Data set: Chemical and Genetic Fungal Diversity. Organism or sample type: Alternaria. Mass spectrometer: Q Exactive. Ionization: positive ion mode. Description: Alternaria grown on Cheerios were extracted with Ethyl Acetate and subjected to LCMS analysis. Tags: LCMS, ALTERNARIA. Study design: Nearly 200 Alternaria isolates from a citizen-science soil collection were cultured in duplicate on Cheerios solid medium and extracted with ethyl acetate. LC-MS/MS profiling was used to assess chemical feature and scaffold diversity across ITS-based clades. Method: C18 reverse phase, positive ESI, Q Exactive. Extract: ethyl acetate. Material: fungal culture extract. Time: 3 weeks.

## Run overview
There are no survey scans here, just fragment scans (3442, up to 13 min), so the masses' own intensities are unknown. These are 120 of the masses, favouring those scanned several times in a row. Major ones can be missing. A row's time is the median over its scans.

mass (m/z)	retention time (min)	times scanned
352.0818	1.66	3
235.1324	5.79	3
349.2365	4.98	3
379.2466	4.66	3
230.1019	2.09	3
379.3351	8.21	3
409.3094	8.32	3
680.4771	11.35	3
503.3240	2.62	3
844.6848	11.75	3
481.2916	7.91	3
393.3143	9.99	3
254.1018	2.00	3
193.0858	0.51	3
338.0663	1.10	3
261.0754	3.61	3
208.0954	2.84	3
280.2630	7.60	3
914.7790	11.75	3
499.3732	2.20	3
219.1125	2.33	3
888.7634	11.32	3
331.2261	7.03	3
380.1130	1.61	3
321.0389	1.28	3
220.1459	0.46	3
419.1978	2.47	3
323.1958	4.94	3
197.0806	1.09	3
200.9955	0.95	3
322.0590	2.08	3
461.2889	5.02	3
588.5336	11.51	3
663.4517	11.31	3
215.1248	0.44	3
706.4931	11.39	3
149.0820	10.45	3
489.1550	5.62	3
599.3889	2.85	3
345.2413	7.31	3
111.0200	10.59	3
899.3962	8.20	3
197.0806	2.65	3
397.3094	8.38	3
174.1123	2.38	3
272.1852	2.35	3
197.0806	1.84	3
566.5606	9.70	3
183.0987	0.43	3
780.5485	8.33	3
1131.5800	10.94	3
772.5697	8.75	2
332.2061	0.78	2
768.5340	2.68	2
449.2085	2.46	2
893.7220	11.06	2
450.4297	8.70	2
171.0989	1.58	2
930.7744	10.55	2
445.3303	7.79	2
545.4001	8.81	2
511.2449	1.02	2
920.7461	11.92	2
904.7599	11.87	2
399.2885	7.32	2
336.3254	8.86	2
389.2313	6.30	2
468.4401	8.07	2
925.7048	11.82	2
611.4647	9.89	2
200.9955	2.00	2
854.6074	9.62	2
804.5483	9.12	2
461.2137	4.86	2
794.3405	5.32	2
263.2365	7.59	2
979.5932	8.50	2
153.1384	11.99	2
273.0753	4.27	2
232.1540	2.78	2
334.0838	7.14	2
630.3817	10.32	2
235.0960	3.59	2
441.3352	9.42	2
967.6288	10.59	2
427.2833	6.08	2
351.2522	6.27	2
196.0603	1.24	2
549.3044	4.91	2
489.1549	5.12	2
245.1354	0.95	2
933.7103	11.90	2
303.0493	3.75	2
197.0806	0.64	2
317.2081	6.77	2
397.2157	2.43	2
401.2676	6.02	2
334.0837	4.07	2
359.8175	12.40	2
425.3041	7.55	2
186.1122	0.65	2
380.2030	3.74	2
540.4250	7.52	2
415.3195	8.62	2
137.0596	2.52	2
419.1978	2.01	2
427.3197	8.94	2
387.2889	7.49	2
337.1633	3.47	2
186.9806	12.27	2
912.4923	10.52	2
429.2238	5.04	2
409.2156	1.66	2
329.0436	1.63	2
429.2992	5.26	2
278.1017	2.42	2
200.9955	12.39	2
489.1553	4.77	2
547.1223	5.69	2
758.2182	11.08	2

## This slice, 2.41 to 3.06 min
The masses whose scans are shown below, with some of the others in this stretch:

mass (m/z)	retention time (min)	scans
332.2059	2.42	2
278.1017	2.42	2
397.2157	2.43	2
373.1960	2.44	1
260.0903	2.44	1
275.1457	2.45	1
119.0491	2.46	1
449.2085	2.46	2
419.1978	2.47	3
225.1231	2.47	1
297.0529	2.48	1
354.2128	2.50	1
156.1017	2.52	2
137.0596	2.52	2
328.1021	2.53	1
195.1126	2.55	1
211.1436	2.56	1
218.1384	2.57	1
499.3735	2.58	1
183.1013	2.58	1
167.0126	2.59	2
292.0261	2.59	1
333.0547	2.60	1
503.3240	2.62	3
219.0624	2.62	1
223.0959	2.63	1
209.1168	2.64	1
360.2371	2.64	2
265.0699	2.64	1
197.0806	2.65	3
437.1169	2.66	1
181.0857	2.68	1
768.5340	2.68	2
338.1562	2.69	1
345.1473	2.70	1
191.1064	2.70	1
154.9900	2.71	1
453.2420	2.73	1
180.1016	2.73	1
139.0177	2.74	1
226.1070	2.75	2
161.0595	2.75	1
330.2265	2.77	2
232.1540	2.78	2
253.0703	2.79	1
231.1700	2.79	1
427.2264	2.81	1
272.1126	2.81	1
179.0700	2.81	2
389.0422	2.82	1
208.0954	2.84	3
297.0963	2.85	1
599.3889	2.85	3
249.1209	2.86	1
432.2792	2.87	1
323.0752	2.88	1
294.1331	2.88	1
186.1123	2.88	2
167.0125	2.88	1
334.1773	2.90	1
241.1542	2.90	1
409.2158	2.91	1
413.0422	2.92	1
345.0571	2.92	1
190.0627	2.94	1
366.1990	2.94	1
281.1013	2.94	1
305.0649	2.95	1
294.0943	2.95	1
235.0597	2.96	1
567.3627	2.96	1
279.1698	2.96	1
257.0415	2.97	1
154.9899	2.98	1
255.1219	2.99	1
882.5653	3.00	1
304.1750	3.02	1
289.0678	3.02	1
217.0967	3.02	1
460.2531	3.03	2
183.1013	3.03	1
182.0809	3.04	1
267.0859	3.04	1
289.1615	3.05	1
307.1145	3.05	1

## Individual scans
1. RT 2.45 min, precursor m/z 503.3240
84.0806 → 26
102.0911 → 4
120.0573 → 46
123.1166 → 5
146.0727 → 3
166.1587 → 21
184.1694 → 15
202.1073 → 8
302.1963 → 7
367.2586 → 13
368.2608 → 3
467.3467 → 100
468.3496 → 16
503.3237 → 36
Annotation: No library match. No formula scored well. Neutral losses: HCl to 467.3467. Small ions: 166.1587 C11H20N+, 123.1166 C9H15+, 84.0806 C5H10N+. Often a marker: 84.0806 (lysine or pipecolate immonium); isomers are possible.

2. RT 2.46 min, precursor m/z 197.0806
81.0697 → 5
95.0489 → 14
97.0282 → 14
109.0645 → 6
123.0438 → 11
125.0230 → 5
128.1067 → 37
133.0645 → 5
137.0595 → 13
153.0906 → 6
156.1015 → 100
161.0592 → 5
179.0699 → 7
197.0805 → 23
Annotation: The ion is C10H13O4+. This scan alone may not settle the call. Much of the strong signal is not assigned to this ion.

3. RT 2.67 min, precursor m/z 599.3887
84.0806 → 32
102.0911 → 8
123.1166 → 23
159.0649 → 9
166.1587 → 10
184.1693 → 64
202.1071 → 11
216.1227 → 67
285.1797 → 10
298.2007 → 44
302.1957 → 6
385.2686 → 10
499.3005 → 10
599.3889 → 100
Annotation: Tentative composition C31H55N2O9+. (p = 0.67).
Peak formulas, by exact mass:
  m/z 84.0806 C5H10N+
  m/z 102.0911 C5H12NO+
  m/z 123.1166 C9H15+
  m/z 159.0649 C7H11O4+
  m/z 166.1587 C11H20N+
  m/z 184.1693 C11H22NO+
  m/z 202.1071 C9H16NO4+
  m/z 216.1227 C10H18NO4+
  m/z 285.1797 C14H25N2O4+
  m/z 298.2007 C16H28NO4+
  m/z 302.1957 C15H28NO5+
  m/z 385.2686 C20H37N2O5+
  m/z 499.3005 C25H43N2O8+
  m/z 599.3889 C31H55N2O9+ precursor

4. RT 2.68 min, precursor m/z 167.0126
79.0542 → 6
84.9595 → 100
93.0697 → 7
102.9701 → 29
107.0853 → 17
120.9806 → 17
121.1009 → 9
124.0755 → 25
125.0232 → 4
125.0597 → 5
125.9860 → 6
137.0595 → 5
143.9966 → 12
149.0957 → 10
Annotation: Likely inorganic or metal-containing ion. (p = 0.80)

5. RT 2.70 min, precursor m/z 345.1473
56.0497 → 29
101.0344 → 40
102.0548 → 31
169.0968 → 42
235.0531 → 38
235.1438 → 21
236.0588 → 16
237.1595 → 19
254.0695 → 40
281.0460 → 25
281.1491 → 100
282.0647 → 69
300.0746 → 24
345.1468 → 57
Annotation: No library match. No formula scored well. Small ions: 169.0968 C8H13N2O2+, 102.0548 C4H8NO2+, 101.0344 C3H5N2O2+, 56.0497 C3H6N+.

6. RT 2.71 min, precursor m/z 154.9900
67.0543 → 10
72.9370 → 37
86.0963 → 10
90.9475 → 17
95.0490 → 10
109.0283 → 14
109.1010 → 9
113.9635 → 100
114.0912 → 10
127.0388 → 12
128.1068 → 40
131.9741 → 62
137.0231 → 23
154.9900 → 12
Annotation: Probably not a sample metabolite as such: iron adduct ion, FeC4H7N2O+. (p = 0.93)

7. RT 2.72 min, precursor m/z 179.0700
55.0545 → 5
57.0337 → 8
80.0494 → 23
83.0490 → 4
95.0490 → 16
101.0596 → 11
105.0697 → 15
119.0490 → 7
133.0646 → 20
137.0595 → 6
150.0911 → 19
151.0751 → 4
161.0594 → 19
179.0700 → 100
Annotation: Likely formula C10H10O3 ([M+H]+, ion C10H11O3+). (p = 0.92).
Peak formulas, by exact mass:
  m/z 55.0545 C4H7+
  m/z 57.0337 C3H5O+
  m/z 83.0490 C5H7O+ loss of C5H4O2
  m/z 95.0490 C6H7O+ loss of C4H4O2
  m/z 105.0697 C8H9+ loss of C2H2O3
  m/z 119.0490 C8H7O+ loss of C2H4O2
  m/z 133.0646 C9H9O+ loss of CH2O2
  m/z 137.0595 C8H9O2+ loss of C2H2O
  m/z 151.0751 C9H11O2+ loss of CO
  m/z 161.0594 C10H9O2+ loss of H2O
  m/z 179.0700 C10H11O3+ precursor
Ranked candidates for C10H10O3 [M+H]+:
  Trichopyranone A, CCC(=O)C=Cc1cccc(=O)o1: 21%
  Isosclerone, O=C1CCC(O)c2cccc(O)c21: 9%
  O=C1CC(=O)CC(c2ccco2)C1: 4%
  something else: 66%

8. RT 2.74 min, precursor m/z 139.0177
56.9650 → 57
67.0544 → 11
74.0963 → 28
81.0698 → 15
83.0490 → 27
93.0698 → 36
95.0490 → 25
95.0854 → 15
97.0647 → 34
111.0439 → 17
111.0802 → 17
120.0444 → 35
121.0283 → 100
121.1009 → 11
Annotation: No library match. No formula scored well.

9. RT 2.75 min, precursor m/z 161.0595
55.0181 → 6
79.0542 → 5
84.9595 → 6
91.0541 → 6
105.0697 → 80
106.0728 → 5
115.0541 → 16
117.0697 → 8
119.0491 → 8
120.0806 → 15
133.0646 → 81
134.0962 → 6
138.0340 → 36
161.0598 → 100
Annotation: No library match. No formula scored well. Neutral losses: CO to 133.0646, CH2O2 to 115.0541. Small ions: 117.0697 C9H9+, 115.0541 C9H7+, 105.0697 C8H9+, 91.0541 C7H7+, 79.0542 C6H7+, 55.0181 C3H3O+.

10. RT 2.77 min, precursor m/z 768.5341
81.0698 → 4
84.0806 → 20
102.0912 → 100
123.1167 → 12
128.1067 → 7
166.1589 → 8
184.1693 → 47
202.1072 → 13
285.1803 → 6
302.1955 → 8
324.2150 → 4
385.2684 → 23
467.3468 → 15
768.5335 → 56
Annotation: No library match. No formula scored well. Small ions: 166.1589 C11H20N+, 128.1067 C7H14NO+, 123.1167 C9H15+, 102.0912 C5H12NO+, 84.0806 C5H10N+. Often a marker: 84.0806 (lysine or pipecolate immonium); isomers are possible.

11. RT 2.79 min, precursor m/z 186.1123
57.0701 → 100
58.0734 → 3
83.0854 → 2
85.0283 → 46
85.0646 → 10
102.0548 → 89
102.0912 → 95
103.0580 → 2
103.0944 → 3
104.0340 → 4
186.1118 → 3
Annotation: Likely formula C9H15NO3 ([M+H]+, ion C9H16NO3+). (p = 0.80).
Peak formulas, by exact mass:
  m/z 57.0701 C4H9+
  m/z 85.0283 C4H5O2+
  m/z 85.0646 C5H9O+
  m/z 102.0548 C4H8NO2+ loss of C5H8O
  m/z 102.0912 C5H12NO+ loss of C4H4O2
  m/z 186.1118 C9H16NO3+ precursor
Ranked candidates for C9H15NO3 [M+H]+:
  CC(=O)CC(=O)NC(=O)CC(C)C (in silico): 7%
  2-methyl-N-(3-oxobutanoyl)butanamide, CCC(C)C(=O)NC(=O)CC(C)=O: 6%
  N-(3-oxobutanoyl)pentanamide, CCCCC(=O)NC(=O)CC(C)=O: 4%
  something else: 83%

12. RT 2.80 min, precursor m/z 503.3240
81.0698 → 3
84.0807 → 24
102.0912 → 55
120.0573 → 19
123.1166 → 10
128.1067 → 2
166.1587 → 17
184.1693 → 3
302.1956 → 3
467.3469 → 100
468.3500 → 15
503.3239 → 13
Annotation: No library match. No formula scored well. Neutral losses: HCl to 467.3469. Small ions: 166.1587 C11H20N+, 123.1166 C9H15+, 102.0912 C5H12NO+, 84.0807 C5H10N+. Often a marker: 84.0807 (lysine or pipecolate immonium); isomers are possible.

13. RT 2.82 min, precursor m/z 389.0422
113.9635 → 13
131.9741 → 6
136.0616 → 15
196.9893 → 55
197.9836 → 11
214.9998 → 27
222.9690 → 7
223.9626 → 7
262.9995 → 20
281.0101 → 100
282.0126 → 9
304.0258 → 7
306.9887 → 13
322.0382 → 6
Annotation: Probably not a sample metabolite as such: iron adduct ion, FeC16H17N2O6+. (p = 0.89)

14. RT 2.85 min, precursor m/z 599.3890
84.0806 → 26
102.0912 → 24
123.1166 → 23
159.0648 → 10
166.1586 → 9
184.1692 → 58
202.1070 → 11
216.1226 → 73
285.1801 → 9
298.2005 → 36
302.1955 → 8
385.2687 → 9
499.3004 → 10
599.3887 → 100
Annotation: Tentative composition C31H55N2O9+. (p = 0.67).
Peak formulas, by exact mass:
  m/z 84.0806 C5H10N+
  m/z 102.0912 C5H12NO+
  m/z 123.1166 C9H15+
  m/z 159.0648 C7H11O4+
  m/z 166.1586 C11H20N+
  m/z 184.1692 C11H22NO+
  m/z 202.1070 C9H16NO4+
  m/z 216.1226 C10H18NO4+
  m/z 285.1801 C14H25N2O4+
  m/z 298.2005 C16H28NO4+
  m/z 302.1955 C15H28NO5+
  m/z 385.2687 C20H37N2O5+
  m/z 499.3004 C25H43N2O8+
  m/z 599.3887 C31H55N2O9+ precursor

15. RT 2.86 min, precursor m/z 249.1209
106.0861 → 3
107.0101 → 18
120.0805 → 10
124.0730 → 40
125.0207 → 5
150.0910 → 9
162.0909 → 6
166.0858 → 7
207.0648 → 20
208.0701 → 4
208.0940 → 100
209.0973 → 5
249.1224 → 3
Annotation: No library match. No formula scored well. Small ions: 150.0910 C9H12NO+, 120.0805 C8H10N+.

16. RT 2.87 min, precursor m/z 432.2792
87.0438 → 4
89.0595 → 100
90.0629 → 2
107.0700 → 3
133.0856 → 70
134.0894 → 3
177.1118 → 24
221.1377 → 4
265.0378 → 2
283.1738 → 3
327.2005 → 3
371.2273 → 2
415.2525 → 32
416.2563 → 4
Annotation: [M+NH4]+ of C18H38O10, probably Nonaethylene glycol, OCCOCCOCCOCCOCCOCCOCCOCCOCCO. (p = 0.88). Likely class: Organooxygen compounds.
Peak formulas, by exact mass:
  m/z 87.0438 C4H7O2+
  m/z 89.0595 C4H9O2+
  m/z 133.0856 C6H13O3+
  m/z 177.1118 C8H17O4+
  m/z 415.2525 C18H39O10+ loss of NH3
Ranked candidates for C18H38O10 [M+NH4]+:
  Nonaethylene glycol, OCCOCCOCCOCCOCCOCCOCCOCCOCCO: 88%
  something else: 12%

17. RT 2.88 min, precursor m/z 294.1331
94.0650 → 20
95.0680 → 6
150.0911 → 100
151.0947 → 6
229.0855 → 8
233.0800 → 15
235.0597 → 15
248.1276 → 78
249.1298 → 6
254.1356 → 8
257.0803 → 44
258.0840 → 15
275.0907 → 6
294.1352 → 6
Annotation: Likely formula C15H19NO5 ([M+H]+, ion C15H20NO5+). (p = 0.72).
Peak formulas, by exact mass:
  m/z 94.0650 C6H8N+
  m/z 150.0911 C9H12NO+
  m/z 229.0855 C14H13O3+
  m/z 233.0800 C13H13O4+ loss of C2H7NO
  m/z 235.0597 C12H11O5+ loss of C3H9N
  m/z 248.1276 C14H18NO3+ loss of CH2O2
  m/z 294.1352 C15H20NO5+ precursor

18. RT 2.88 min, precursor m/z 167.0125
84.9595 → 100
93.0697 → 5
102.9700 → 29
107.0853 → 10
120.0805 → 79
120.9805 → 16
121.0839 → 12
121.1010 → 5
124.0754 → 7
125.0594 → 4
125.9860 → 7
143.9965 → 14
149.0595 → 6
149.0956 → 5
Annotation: Probably not a sample metabolite as such: calcium adduct ion, CaC5H7N2O2+. This scan alone may not settle the call. (p = 0.84)

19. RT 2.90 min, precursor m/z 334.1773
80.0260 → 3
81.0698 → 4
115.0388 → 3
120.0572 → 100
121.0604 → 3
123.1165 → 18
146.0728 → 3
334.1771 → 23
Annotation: Likely formula C16H28ClNO4 ([M+H]+, ion C16H29ClNO4+). (p = 0.77).
Peak formulas, by exact mass:
  m/z 81.0698 C6H9+
  m/z 120.0572 C5H11ClN+
  m/z 123.1165 C9H15+
  m/z 334.1771 C16H29ClNO4+ precursor
Ranked candidates for C16H28ClNO4 [M+H]+:
  CC1(C)CC(OC(=O)CCCC(=O)O)CC(C)(C)N1CCCl (in silico): 14%
  something else: 86%

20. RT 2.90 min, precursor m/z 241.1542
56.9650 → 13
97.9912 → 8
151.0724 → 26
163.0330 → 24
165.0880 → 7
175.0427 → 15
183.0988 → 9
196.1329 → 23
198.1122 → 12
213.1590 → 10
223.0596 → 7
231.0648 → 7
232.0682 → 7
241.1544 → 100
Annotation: The ion is C12H21N2O3+. This scan alone may not settle the call.

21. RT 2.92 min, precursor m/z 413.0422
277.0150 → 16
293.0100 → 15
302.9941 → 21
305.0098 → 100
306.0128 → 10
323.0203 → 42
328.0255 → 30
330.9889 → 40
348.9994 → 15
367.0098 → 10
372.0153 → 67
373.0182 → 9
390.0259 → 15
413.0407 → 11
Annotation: Probably not a sample metabolite as such: iron adduct ion, FeC18H17N2O6+. (p = 0.66)

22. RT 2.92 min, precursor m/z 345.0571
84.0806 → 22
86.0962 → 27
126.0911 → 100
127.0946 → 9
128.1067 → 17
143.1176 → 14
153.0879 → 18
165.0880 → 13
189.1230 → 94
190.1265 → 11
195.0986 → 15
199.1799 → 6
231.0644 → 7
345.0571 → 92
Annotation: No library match. No formula scored well. Small ions: 143.1176 C7H15N2O+, 128.1067 C7H14NO+, 126.0911 C7H12NO+, 86.0962 C5H12N+, 84.0806 C5H10N+. Often a marker: 86.0962 (leucine or isoleucine immonium), 84.0806 (lysine or pipecolate immonium); isomers are possible.

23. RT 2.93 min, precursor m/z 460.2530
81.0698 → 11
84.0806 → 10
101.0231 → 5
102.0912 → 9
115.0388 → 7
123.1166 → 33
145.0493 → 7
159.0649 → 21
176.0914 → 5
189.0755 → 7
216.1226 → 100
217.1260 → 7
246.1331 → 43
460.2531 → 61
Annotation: Tentative composition C22H38NO9+. (p = 0.87).
Peak formulas, by exact mass:
  m/z 81.0698 C6H9+
  m/z 84.0806 C5H10N+
  m/z 101.0231 C4H5O3+
  m/z 102.0912 C5H12NO+
  m/z 115.0388 C5H7O3+
  m/z 123.1166 C9H15+
  m/z 145.0493 C6H9O4+
  m/z 159.0649 C7H11O4+
  m/z 176.0914 C7H14NO4+
  m/z 189.0755 C8H13O5+
  m/z 216.1226 C10H18NO4+
  m/z 246.1331 C11H20NO5+
  m/z 460.2531 C22H38NO9+ precursor

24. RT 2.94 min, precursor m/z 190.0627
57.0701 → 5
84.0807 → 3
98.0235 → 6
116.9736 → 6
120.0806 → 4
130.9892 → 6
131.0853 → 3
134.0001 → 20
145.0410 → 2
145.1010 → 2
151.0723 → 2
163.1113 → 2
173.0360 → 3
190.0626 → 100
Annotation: Likely formula C8H12ClNO2 ([M+H]+, ion C8H13ClNO2+). (p = 0.86).
Peak formulas, by exact mass:
  m/z 57.0701 C4H9+
  m/z 84.0807 C5H10N+
  m/z 98.0235 C4H4NO2+ loss of C4H9Cl
  m/z 116.9736 C4H2ClO2+ loss of C4H11N
  m/z 120.0806 C8H10N+
  m/z 130.9892 C5H4ClO2+ loss of C3H9N
  m/z 134.0001 C4H5ClNO2+ loss of C4H8
  m/z 145.0410 C7H10ClO+ loss of CH3NO
  m/z 173.0360 C8H10ClO2+ loss of NH3
  m/z 190.0626 C8H13ClNO2+ precursor

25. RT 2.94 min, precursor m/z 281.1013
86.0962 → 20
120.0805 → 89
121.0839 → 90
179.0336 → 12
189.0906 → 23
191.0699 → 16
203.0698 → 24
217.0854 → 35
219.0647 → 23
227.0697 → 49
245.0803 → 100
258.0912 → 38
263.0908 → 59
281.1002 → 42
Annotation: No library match. No formula scored well. Neutral losses: H2O to 263.0908, 2 H2O to 245.0803, 3 H2O to 227.0697, CH2O2 + H2O to 217.0854. Small ions: 120.0805 C8H10N+, 86.0962 C5H12N+. Often a marker: 120.0805 (phenylalanine immonium), 86.0962 (leucine or isoleucine immonium); isomers are possible.

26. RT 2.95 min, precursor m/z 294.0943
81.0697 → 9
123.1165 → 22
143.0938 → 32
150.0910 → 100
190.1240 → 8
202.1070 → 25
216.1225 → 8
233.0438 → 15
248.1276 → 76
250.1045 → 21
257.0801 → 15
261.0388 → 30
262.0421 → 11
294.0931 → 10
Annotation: Tentative composition C12H17NNaO6+. Another ion of the same compound would help confirm this. (p = 0.89).
Peak formulas, by exact mass:
  m/z 81.0697 C6H9+
  m/z 123.1165 C9H15+
  m/z 150.0910 C9H12NO+
  m/z 202.1070 C9H16NO4+ loss of C3HNaO2
  m/z 250.1045 C11H17NNaO4+ loss of CO2
  m/z 294.0931 C12H17NNaO6+ precursor

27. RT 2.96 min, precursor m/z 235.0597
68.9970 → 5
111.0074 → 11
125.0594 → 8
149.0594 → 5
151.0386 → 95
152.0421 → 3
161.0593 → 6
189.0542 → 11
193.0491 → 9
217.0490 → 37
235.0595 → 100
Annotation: Likely formula C12H10O5 ([M+H]+, ion C12H11O5+). (p = 0.86).
Peak formulas, by exact mass:
  m/z 68.9970 C3HO2+
  m/z 111.0074 C5H3O3+
  m/z 149.0594 C9H9O2+ loss of C3H2O3
  m/z 151.0386 C8H7O3+ loss of C4H4O2
  m/z 161.0593 C10H9O2+ loss of C2H2O3
  m/z 189.0542 C11H9O3+ loss of CH2O2
  m/z 193.0491 C10H9O4+ loss of C2H2O
  m/z 217.0490 C12H9O4+ loss of H2O
  m/z 235.0595 C12H11O5+ precursor
Ranked candidates for C12H10O5 [M+H]+:
  6-(2,4-dihydroxy-6-methylphenyl)-4-hydroxypyran-2-one, Cc1cc(O)cc(O)c1-c1cc(O)cc(=O)o1: 37%
  3-acetyl-4,7-dihydroxy-5-methylchromen-2-one, CC(=O)c1c(O)c2c(C)cc(O)cc2oc1=O: 12%
  6-[(3,5-dihydroxyphenyl)methyl]-4-hydroxypyran-2-one, O=c1cc(O)cc(Cc2cc(O)cc(O)c2)o1: 3%
  something else: 48%

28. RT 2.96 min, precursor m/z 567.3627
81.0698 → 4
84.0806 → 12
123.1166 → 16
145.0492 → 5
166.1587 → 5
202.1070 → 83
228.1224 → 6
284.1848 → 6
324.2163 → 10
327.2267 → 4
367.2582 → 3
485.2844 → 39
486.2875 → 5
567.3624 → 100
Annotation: Likely formula C30H50N2O8 ([M+H]+, ion C30H51N2O8+). (p = 0.89).
Peak formulas, by exact mass:
  m/z 81.0698 C6H9+
  m/z 84.0806 C5H10N+
  m/z 123.1166 C9H15+
  m/z 145.0492 C6H9O4+
  m/z 166.1587 C11H20N+
  m/z 202.1070 C9H16NO4+
  m/z 228.1224 C11H18NO4+
  m/z 284.1848 C15H26NO4+
  m/z 324.2163 C18H30NO4+
  m/z 327.2267 C17H31N2O4+
  m/z 367.2582 C20H35N2O4+
  m/z 485.2844 C24H41N2O8+ loss of C6H10
  m/z 567.3624 C30H51N2O8+ precursor

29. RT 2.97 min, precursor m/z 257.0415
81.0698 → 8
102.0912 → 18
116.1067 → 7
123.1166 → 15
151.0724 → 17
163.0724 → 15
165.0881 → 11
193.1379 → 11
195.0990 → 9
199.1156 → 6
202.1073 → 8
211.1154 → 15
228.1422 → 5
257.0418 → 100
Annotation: Comes out with scan 27, and together they fit one molecule, C12H10O5, as [M+H]+ there and [M+Na]+ here. From this scan alone: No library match. No formula scored well.

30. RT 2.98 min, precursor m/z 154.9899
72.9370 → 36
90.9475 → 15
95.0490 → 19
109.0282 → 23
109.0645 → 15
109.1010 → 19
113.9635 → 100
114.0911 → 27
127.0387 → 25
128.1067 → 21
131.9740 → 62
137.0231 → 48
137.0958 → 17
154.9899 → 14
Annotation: Probably not a sample metabolite as such: iron adduct ion, FeC4H7N2O+. (p = 0.93)

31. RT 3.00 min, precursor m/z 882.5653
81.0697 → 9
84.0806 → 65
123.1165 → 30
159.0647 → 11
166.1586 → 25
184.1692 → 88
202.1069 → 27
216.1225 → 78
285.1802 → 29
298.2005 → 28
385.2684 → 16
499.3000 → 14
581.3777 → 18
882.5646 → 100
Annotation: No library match. No formula scored well. Small ions: 166.1586 C11H20N+, 123.1165 C9H15+, 84.0806 C5H10N+, 81.0697 C6H9+. Often a marker: 84.0806 (lysine or pipecolate immonium); isomers are possible.

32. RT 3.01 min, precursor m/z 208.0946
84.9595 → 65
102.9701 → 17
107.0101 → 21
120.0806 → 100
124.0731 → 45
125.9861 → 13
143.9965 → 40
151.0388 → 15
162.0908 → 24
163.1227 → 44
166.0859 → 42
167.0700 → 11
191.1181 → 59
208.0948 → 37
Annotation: Tentative composition C9H15NNaO3+. This spectrum alone may not be enough to confirm it.

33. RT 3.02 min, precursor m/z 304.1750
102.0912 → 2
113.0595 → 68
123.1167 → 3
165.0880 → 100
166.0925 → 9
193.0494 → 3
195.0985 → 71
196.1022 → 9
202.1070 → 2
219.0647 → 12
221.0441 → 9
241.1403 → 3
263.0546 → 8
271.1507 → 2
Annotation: Tentative composition C14H26NO6+. Much of the strong signal is not assigned to this ion.

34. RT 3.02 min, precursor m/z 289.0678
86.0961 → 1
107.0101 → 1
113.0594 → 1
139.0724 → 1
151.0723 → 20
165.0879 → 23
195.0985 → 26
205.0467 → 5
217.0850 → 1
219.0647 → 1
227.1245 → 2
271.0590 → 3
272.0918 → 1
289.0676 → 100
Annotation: The ion is C13H14NaO6+. Another ion of the same compound would help confirm this.

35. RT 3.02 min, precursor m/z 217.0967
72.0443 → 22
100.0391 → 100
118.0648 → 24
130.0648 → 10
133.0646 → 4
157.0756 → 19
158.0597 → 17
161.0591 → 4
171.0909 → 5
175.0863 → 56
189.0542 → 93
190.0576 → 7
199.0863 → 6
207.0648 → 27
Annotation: [M+H]+ of C12H12N2O2, probably N-Acetyl-beta-oxotryptamine, CC(=O)NCC(=O)c1c[nH]c2ccccc12. (p = 0.70).
Peak formulas, by exact mass:
  m/z 72.0443 C3H6NO+
  m/z 100.0391 C4H6NO2+
  m/z 118.0648 C8H8N+ loss of C4H5NO2
  m/z 130.0648 C9H8N+ indolylmethyl (quinolinium)
  m/z 157.0756 C10H9N2+ loss of C2H4O2
  m/z 158.0597 C10H8NO+ loss of C2H5NO
  m/z 161.0591 C10H9O2+ loss of C2H4N2
  m/z 171.0909 C11H11N2+ loss of CH2O2
  m/z 175.0863 C10H11N2O+ loss of C2H2O
  m/z 199.0863 C12H11N2O+ loss of H2O
Ranked candidates for C12H12N2O2 [M+H]+:
  N-Acetyl-beta-oxotryptamine, CC(=O)NCC(=O)c1c[nH]c2ccccc12: 70%
  N-[(1S)-1-(1H-indol-3-yl)-2-oxoethyl]acetamide, CC(=O)NC(C=O)c1c[nH]c2ccccc12: 4%
  something else: 26%

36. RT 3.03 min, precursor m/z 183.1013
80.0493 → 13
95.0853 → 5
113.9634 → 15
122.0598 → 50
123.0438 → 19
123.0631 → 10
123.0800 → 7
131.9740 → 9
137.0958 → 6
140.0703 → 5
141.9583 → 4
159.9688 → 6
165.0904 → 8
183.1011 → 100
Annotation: Likely formula C10H14O3 ([M+H]+, ion C10H15O3+).

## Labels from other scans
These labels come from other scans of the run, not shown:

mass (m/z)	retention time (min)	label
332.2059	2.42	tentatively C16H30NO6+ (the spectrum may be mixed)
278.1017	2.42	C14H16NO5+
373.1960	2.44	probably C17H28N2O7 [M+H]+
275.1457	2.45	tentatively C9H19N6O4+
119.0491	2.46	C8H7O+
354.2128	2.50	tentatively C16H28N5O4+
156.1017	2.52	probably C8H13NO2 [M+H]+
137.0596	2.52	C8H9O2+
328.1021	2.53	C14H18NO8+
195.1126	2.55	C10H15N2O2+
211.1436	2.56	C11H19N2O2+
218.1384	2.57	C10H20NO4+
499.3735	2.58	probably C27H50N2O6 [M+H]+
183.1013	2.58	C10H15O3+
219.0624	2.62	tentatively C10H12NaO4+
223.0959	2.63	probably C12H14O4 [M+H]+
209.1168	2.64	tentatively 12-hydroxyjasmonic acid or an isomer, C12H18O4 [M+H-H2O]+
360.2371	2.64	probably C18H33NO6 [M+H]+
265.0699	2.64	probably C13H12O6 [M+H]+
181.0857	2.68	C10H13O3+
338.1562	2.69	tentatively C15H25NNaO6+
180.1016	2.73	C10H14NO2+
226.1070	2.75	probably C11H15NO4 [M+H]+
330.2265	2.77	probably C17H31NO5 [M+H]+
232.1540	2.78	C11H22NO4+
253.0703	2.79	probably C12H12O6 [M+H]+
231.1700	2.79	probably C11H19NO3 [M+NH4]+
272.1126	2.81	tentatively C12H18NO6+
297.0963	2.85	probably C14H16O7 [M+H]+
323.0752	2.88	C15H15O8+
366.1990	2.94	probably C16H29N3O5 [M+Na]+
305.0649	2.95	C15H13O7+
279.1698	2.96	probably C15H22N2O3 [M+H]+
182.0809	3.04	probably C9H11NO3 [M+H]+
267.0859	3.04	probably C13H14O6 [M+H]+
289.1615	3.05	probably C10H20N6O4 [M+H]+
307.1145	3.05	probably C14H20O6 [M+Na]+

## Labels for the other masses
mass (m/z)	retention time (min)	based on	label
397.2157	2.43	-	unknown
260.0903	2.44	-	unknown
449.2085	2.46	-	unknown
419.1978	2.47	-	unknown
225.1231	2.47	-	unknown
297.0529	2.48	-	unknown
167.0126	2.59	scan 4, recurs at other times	probably an inorganic or metal-containing ion (perhaps background, or a peak's tail)
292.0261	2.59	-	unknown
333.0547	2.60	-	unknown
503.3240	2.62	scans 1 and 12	unknown
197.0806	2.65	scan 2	probably C10H13O4+ (the spectrum may be mixed)
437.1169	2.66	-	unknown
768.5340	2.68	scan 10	unknown
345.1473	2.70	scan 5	unknown
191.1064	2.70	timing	probably [M+H-2H2O]+ of the molecule that gives 209.1168 (tentatively 12-hydroxyjasmonic acid or an isomer)
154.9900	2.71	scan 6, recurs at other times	probably an iron adduct ion (perhaps background, or a peak's tail)
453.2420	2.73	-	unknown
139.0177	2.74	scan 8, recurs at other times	unknown (perhaps background, or a peak's tail)
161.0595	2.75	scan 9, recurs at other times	unknown (perhaps background, or a peak's tail)
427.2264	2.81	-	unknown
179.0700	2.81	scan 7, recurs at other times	probably C10H10O3 [M+H]+ (perhaps background, or a peak's tail)
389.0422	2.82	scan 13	probably an iron adduct ion
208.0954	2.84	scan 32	tentatively C9H15NNaO3+
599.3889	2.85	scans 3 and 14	tentatively C31H55N2O9+
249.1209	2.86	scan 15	unknown
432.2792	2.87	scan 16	likely Nonaethylene glycol, C18H38O10 [M+NH4]+, usually a lab contaminant
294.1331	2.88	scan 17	probably C15H19NO5 [M+H]+
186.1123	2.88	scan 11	probably C9H15NO3 [M+H]+
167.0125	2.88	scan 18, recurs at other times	probably a calcium adduct ion (perhaps background, or a peak's tail)
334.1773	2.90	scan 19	probably C16H28ClNO4 [M+H]+
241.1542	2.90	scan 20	probably C12H21N2O3+
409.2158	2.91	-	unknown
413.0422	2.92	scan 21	probably an iron adduct ion
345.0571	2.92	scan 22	unknown
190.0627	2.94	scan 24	probably C8H12ClNO2 [M+H]+
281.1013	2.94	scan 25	unknown
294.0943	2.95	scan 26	tentatively C12H17NNaO6+
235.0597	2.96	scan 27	probably C12H10O5 [M+H]+
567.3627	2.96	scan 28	probably C30H50N2O8 [M+H]+
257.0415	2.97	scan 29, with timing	probably [M+Na]+ of the molecule that gives 235.0597 (C12H10O5)
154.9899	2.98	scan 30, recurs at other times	probably an iron adduct ion (perhaps background, or a peak's tail)
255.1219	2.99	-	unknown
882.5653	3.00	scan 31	unknown
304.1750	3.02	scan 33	tentatively C14H26NO6+ (the spectrum may be mixed)
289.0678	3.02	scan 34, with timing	probably [M+Na]+ of the molecule that gives 267.0859 (C13H14O6)
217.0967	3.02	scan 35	likely N-Acetyl-beta-oxotryptamine, C12H12N2O2 [M+H]+
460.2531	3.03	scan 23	tentatively C22H38NO9+
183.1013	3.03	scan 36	probably C10H14O3 [M+H]+

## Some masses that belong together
- At 2.64 min, 2 masses probably come from one molecule, tentatively 12-hydroxyjasmonic acid or an isomer (C12H18O4): 209.1168 [M+H-H2O]+ and 191.1064 [M+H-2H2O]+.
- At 2.96 min, 2 masses probably come from one molecule, C12H10O5: 235.0597 [M+H]+ and 257.0415 [M+Na]+.
- At 3.04 min, 2 masses probably come from one molecule, C13H14O6: 267.0859 [M+H]+ and 289.0678 [M+Na]+.